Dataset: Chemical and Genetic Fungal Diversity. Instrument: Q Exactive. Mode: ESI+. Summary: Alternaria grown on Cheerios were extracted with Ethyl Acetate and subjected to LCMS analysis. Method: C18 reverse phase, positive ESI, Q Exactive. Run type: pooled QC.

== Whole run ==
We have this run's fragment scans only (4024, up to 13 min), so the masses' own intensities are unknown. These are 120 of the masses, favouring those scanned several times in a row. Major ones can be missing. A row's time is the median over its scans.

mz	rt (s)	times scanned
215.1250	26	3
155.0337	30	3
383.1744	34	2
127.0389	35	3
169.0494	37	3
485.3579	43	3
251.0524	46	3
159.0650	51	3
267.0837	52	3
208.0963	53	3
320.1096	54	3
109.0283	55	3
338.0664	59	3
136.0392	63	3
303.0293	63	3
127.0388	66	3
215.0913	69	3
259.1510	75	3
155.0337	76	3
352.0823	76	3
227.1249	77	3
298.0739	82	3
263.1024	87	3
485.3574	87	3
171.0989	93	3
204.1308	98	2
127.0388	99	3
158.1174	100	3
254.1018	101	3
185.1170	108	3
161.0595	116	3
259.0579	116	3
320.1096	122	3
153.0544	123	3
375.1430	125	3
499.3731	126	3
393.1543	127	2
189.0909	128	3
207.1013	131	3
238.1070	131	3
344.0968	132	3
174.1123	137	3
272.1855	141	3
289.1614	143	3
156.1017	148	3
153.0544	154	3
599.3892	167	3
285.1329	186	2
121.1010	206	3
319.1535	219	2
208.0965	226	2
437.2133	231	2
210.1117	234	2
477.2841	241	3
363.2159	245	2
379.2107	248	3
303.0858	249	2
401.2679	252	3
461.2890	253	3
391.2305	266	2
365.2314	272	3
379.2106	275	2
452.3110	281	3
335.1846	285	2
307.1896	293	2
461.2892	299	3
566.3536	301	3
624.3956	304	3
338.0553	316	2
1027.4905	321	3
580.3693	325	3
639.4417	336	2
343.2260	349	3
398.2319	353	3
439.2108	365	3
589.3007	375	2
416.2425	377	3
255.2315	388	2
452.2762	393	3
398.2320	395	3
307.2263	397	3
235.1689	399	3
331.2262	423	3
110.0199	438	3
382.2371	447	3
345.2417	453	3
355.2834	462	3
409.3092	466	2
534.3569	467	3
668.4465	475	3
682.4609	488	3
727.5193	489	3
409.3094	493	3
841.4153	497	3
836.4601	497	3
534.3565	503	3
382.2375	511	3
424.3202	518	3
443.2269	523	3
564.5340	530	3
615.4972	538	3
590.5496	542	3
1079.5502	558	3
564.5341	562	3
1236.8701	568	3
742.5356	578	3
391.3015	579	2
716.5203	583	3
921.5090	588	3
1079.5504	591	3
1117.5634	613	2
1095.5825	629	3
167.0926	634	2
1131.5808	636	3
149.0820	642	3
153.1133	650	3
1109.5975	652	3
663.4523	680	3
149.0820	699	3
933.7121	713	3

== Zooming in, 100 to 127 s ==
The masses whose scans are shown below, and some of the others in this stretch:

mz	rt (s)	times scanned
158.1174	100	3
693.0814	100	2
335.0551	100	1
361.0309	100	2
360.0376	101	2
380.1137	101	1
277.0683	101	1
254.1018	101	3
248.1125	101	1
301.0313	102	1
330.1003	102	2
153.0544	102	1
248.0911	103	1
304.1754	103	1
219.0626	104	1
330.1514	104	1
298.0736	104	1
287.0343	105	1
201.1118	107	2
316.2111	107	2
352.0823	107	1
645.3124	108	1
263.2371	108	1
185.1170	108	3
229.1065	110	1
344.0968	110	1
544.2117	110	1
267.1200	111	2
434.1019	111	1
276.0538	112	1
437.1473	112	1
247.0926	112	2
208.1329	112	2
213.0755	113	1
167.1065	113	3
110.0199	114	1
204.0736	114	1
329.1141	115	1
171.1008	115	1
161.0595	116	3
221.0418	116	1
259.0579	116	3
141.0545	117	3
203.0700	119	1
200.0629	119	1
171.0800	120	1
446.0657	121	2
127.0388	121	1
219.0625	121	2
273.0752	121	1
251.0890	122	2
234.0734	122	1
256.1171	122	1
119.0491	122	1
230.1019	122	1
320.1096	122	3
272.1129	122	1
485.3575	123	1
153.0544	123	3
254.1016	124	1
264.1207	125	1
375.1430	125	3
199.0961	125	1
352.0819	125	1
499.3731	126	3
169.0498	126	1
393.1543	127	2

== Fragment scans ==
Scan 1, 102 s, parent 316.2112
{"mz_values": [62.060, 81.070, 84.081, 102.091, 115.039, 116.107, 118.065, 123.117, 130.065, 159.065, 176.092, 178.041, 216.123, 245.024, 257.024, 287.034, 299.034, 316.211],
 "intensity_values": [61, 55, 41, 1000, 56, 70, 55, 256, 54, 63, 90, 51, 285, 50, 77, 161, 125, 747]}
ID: [M+H]+ of C16H29NO5; a weak lead is COC(=O)CCC(=O)OCCN1C(C)(C)CC(O)CC1(C)C or something close to it.
Chance of each structure for C16H29NO5 [M+H]+: COC(=O)CCC(=O)OCCN1C(C)(C)CC(O)CC1(C)C, p=0.12; C=C(CC(=O)OC)OOCCN1C(C)(C)CC(O)CC1(C)C, p=0.03; other, p=0.85

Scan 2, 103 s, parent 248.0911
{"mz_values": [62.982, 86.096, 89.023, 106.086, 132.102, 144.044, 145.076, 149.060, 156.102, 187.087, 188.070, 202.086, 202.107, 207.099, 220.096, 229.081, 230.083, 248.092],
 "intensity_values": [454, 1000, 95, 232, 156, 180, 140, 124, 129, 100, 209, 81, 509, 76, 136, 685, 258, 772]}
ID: Ion formula C13H14NO4+; adduct and structure open. A better scan would help confirm this.

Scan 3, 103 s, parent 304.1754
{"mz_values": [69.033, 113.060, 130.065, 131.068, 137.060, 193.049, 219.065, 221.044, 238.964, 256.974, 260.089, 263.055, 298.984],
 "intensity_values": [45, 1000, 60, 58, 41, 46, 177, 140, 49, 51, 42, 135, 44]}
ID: Peaks explained: 137.060 C8H9O2+, 113.060 C6H9O2+, 69.033 C4H5O+. [M+NH4]+ of C14H22O6; a weak lead is C=C(C)C(=O)OCCOCCOCCOC(=O)C(=C)C or something close to it. Class: Carboxylic acids and derivatives.
Chance of each structure for C14H22O6 [M+NH4]+: C=C(C)C(=O)OCCOCCOCCOC(=O)C(=C)C, p=0.49; other, p=0.51

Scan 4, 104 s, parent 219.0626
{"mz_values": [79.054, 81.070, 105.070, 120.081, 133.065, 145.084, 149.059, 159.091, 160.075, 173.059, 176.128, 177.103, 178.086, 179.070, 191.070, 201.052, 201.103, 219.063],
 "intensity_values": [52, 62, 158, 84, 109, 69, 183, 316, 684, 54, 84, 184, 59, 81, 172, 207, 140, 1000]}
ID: Mass differences fit H2O to 201.052. Fragments with one fitting formula: 105.070 C8H9+, 81.070 C6H9+, 79.054 C6H7+.

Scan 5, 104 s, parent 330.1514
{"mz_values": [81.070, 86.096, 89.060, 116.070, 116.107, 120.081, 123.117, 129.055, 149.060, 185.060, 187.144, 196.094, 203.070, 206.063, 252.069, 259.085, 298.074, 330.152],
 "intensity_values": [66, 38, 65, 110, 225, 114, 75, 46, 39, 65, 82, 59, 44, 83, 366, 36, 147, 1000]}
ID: Fragments with one fitting formula: 123.117 C9H15+, 120.081 C8H10N+, 116.107 C6H14NO+, 116.070 C5H10NO2+, 81.070 C6H9+.

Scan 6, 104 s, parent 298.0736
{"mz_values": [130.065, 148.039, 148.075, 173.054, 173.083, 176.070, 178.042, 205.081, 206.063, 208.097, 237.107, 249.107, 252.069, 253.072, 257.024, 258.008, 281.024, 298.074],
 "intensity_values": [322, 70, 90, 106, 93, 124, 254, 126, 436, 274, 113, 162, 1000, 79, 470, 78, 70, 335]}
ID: C13H16NO5S+; most likely C13H15NO5S as [M+H]+. No structure assigned.

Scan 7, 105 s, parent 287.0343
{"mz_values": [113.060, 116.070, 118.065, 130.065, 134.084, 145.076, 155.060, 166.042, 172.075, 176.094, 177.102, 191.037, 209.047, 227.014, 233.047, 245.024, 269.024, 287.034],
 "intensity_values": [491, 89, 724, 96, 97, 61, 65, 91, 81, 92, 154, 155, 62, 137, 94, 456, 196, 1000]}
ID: Ion formula probably C12H13Cl2N2O2+.

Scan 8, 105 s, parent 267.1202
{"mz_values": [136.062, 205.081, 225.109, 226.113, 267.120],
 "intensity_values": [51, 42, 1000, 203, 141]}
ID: Ion formula probably C12H20NaO5+.

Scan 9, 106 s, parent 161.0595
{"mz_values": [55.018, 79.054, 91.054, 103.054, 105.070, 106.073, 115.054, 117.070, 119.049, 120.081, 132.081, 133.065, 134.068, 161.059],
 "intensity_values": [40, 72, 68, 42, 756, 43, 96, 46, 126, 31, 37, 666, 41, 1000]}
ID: Ion formula C10H9O2+; adduct and structure open. May be an in-source fragment.

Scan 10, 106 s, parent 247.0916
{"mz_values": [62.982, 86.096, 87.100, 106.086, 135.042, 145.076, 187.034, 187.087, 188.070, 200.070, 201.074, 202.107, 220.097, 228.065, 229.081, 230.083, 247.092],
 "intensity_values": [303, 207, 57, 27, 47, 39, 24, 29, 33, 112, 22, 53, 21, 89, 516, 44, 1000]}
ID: Mass differences fit H2O to 229.081. Fragments with one fitting formula: 145.076 C9H9N2+, 106.086 C4H12NO2+, 86.096 C5H12N+.

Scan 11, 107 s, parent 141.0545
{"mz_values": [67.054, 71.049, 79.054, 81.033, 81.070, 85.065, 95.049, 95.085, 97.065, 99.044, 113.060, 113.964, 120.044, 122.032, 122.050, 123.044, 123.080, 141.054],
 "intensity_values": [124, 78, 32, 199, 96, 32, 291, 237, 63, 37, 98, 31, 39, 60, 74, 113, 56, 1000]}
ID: C7H9O3+; most likely C7H8O3 as [M+H]+. No structure assigned.

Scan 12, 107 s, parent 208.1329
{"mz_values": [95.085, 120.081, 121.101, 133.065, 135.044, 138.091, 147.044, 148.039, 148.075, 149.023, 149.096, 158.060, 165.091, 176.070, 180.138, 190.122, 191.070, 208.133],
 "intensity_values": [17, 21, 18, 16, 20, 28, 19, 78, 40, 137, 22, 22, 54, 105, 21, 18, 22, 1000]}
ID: Ion formula C12H18NO2+; adduct and structure open. A better scan would help confirm this.

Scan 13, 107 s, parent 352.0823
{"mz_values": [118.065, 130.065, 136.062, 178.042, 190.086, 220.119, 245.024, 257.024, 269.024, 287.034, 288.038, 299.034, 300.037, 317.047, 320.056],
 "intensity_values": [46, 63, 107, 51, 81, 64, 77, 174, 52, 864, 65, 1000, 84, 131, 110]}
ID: Fragments: 299.034 C13H13Cl2N2O2+, 287.034 C12H13Cl2N2O2+, 257.024 C11H11Cl2N2O+. Tentatively CC(=O)Nc1ccc(C(O)C(CO)NC(=O)C(Cl)Cl)cc1 (C13H16Cl2N2O4, [M+NH4]+). Class: Benzene and substituted derivatives.
Chance of each structure for C13H16Cl2N2O4 [M+NH4]+: CC(=O)Nc1ccc(C(O)C(CO)NC(=O)C(Cl)Cl)cc1, p=0.66; CC(=O)Nc1cccc(C(O)C(CO)NC(=O)C(Cl)Cl)c1 (in silico), p=0.03; other, p=0.31

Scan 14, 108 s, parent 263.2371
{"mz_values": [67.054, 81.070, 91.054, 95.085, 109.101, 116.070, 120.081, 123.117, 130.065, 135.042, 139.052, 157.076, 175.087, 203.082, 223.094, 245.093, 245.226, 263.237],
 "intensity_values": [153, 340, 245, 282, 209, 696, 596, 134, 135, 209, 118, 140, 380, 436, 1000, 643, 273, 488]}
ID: Mass differences fit H2O to 245.226. Fragments with one fitting formula: 109.101 C8H13+, 95.085 C7H11+, 91.054 C7H7+, 81.070 C6H9+, 67.054 C5H7+.

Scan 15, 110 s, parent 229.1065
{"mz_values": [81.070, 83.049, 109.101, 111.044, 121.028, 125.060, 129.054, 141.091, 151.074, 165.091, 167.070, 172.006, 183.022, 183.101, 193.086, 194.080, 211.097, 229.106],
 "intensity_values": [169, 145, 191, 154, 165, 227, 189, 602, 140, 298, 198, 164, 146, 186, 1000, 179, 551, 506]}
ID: Formula only (level 4): C11H16O5, [M+H]+.

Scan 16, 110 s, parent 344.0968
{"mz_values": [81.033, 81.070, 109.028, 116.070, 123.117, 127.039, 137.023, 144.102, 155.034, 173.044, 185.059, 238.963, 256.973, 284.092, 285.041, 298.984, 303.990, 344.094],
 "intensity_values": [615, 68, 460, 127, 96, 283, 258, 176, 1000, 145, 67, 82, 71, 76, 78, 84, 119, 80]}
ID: C14H18NO9+; most likely C14H14O9 as [M+NH4]+. No structure assigned.

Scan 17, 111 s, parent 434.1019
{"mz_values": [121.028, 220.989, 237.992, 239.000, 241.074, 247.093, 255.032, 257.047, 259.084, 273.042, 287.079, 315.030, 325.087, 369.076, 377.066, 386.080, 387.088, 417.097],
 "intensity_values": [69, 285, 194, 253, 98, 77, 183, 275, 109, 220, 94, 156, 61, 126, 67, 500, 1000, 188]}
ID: Ranked ion formulas (unconfirmed): C19H20N3O7S+ 0.37.

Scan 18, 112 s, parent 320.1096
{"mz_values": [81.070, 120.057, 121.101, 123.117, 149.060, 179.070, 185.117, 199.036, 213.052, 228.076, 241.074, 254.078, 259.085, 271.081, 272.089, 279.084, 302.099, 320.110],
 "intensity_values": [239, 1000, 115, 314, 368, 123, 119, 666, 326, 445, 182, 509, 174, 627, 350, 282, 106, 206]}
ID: C14H19NNaO6+; most likely C14H19NO6 as [M+Na]+. No structure assigned. A better scan would help confirm this.

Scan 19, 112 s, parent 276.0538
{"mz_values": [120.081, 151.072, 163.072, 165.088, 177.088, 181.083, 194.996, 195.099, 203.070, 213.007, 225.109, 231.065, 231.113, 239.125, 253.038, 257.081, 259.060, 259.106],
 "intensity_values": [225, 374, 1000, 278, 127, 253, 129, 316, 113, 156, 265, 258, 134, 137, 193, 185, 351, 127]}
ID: Fragments with one fitting formula: 120.081 C8H10N+.

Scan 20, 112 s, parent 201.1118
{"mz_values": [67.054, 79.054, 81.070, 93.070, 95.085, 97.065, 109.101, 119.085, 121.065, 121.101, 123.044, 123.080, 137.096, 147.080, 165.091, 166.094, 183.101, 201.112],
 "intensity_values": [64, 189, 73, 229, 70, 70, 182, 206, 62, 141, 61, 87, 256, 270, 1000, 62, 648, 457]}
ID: C10H17O4+; most likely C10H16O4 as [M+H]+. No structure assigned.

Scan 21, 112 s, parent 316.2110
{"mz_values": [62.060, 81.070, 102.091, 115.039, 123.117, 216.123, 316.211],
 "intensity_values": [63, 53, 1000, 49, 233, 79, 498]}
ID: Assigned ions: 216.123 C10H18NO4+, 123.117 C9H15+, 102.091 C5H12NO+. C16H30NO5+; most likely C16H29NO5 as [M+H]+. No structure assigned. Class: Fatty Acyls.
Chance of each structure for C16H29NO5 [M+H]+: COC(=O)CCC(=O)OCCN1C(C)(C)CC(O)CC1(C)C, p=0.11; CC1(C)CC(OC(=O)CCCC(=O)O)CC(C)(C)N1CCO (in silico), p=0.03; COC(=O)CCC(=O)OC1CC(C)(C)N(CCO)C(C)(C)C1 (in silico), p=0.03; other, p=0.83

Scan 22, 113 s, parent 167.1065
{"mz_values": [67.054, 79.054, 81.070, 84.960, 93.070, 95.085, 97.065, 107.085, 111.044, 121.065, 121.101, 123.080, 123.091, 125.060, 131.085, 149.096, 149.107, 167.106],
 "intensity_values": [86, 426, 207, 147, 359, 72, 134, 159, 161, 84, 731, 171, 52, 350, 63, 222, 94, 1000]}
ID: Ion formula C10H15O2+; adduct and structure open.

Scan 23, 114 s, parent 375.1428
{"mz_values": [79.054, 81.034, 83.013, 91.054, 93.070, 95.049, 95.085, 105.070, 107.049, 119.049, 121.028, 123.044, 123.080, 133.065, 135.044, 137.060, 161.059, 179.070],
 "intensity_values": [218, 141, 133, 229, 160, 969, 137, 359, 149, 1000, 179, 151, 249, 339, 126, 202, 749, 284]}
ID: Assigned product ions: 161.059 C10H9O2+, 119.049 C8H7O+, 95.049 C6H7O+. Ion formula probably C20H23O7+.

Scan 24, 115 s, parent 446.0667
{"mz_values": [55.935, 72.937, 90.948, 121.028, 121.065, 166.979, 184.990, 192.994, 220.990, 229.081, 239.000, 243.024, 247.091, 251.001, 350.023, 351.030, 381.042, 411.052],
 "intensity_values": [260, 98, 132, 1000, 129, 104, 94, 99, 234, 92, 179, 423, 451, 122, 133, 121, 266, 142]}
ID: Fragments with one fitting formula: 121.065 C8H9O+.

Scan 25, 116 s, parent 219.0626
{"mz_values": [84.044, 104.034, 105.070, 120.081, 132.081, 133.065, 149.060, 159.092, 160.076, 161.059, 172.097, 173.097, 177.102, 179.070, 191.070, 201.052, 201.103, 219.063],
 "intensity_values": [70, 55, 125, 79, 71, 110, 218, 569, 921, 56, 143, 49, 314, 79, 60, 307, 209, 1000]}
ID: Ion formula probably C10H12NaO4+. Much of the strong signal is not assigned to this ion.

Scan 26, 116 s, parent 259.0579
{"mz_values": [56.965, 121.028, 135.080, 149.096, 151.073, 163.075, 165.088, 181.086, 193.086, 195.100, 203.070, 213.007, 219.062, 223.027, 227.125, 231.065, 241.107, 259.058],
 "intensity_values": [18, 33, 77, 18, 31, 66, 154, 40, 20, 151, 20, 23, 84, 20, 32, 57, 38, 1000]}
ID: Fragments with one fitting formula: 135.080 C9H11O+.

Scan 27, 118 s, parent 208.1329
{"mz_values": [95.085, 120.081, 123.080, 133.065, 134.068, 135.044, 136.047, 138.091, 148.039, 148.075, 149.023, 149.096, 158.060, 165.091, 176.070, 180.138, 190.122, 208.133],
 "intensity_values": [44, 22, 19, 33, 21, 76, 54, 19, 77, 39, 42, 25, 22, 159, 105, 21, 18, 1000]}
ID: Ion formula C12H18NO2+; adduct and structure open.

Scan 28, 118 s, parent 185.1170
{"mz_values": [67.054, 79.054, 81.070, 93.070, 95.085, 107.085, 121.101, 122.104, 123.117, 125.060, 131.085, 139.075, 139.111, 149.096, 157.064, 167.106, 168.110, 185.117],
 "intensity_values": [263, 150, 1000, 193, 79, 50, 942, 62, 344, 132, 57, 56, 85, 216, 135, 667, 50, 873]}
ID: C10H17O3+; most likely C10H16O3 as [M+H]+. No structure assigned.

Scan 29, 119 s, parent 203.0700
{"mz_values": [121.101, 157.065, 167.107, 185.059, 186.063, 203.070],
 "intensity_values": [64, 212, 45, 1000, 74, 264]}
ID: Ion formula C12H11O3+; adduct and structure open.

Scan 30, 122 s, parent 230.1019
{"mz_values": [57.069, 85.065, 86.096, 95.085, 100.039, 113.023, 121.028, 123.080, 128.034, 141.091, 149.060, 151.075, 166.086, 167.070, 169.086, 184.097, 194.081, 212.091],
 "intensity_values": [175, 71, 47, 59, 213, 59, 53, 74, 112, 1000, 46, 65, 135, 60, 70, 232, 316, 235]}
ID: Fragments: 194.081 C10H12NO3+, 141.091 C8H13O2+. C10H16NO5+; most likely C10H15NO5 as [M+H]+. No structure assigned.

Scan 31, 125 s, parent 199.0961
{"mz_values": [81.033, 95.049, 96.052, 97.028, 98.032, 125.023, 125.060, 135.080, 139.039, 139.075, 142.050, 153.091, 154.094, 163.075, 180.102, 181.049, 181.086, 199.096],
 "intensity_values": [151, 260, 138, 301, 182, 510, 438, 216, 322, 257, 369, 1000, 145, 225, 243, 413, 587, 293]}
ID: C10H15O4+; most likely C10H14O4 as [M+H]+. No structure assigned.

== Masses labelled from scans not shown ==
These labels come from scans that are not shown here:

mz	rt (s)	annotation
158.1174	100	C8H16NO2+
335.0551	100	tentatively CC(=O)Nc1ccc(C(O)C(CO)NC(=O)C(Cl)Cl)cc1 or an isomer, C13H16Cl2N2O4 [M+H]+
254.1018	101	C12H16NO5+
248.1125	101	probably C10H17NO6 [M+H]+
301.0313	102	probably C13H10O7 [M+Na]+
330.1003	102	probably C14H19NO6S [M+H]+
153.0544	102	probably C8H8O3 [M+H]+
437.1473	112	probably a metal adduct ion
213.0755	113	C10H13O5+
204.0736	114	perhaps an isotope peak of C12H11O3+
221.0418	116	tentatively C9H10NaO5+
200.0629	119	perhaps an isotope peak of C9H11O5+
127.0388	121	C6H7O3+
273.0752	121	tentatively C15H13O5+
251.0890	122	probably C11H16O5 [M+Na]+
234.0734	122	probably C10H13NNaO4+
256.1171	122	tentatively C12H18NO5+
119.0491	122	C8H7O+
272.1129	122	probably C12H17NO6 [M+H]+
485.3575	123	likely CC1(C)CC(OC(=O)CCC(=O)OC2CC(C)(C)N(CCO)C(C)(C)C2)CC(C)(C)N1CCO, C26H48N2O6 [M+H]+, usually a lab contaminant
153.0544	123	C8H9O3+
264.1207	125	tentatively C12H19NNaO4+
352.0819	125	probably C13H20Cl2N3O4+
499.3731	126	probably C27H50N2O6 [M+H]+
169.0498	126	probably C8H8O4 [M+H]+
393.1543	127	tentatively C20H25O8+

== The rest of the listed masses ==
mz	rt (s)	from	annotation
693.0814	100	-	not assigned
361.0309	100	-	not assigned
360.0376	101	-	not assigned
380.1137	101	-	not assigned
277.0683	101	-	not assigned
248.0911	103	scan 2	probably C13H14NO4+
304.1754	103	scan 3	tentatively C=C(C)C(=O)OCCOCCOCCOC(=O)C(=C)C or an isomer, C14H22O6 [M+NH4]+, usually a lab contaminant
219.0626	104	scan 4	not assigned
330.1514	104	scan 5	not assigned
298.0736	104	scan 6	probably C13H15NO5S [M+H]+
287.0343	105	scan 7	tentatively C12H13Cl2N2O2+
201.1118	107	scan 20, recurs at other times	probably C10H16O4 [M+H]+ (perhaps background, or a peak's tail)
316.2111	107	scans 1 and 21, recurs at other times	tentatively COC(=O)CCC(=O)OCCN1C(C)(C)CC(O)CC1(C)C or an isomer, C16H29NO5 [M+H]+, usually a lab contaminant (perhaps background, or a peak's tail)
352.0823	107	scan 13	tentatively CC(=O)Nc1ccc(C(O)C(CO)NC(=O)C(Cl)Cl)cc1, C13H16Cl2N2O4 [M+NH4]+
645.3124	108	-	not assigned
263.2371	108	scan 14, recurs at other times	not assigned (perhaps background, or a peak's tail)
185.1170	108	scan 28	probably C10H16O3 [M+H]+
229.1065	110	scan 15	probably C11H16O5 [M+H]+
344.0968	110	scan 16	probably C14H14O9 [M+NH4]+
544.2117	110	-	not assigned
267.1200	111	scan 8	tentatively C12H20NaO5+
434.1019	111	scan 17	not assigned
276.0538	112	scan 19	not assigned
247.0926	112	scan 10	not assigned
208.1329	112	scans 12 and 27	probably C12H18NO2+
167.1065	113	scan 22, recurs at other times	C10H15O2+ (perhaps background, or a peak's tail)
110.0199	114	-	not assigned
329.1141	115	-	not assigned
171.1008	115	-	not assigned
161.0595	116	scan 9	C10H9O2+
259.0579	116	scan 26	not assigned
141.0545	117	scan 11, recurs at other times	probably C7H8O3 [M+H]+ (perhaps background, or a peak's tail)
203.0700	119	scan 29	C12H11O3+
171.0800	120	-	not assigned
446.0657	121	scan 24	not assigned
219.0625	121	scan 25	tentatively C10H12NaO4+ (the spectrum may be mixed)
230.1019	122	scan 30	probably C10H15NO5 [M+H]+
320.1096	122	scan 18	probably C14H19NO6 [M+Na]+
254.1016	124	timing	probably [M+H-H2O]+ of the molecule that gives 272.1129 (C12H17NO6)
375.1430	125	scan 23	tentatively C20H23O7+
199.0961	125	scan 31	probably C10H14O4 [M+H]+

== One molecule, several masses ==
- At 122 s, 2 masses probably come from one molecule, C12H17NO6: 272.1129 [M+H]+ and 254.1016 [M+H-H2O]+.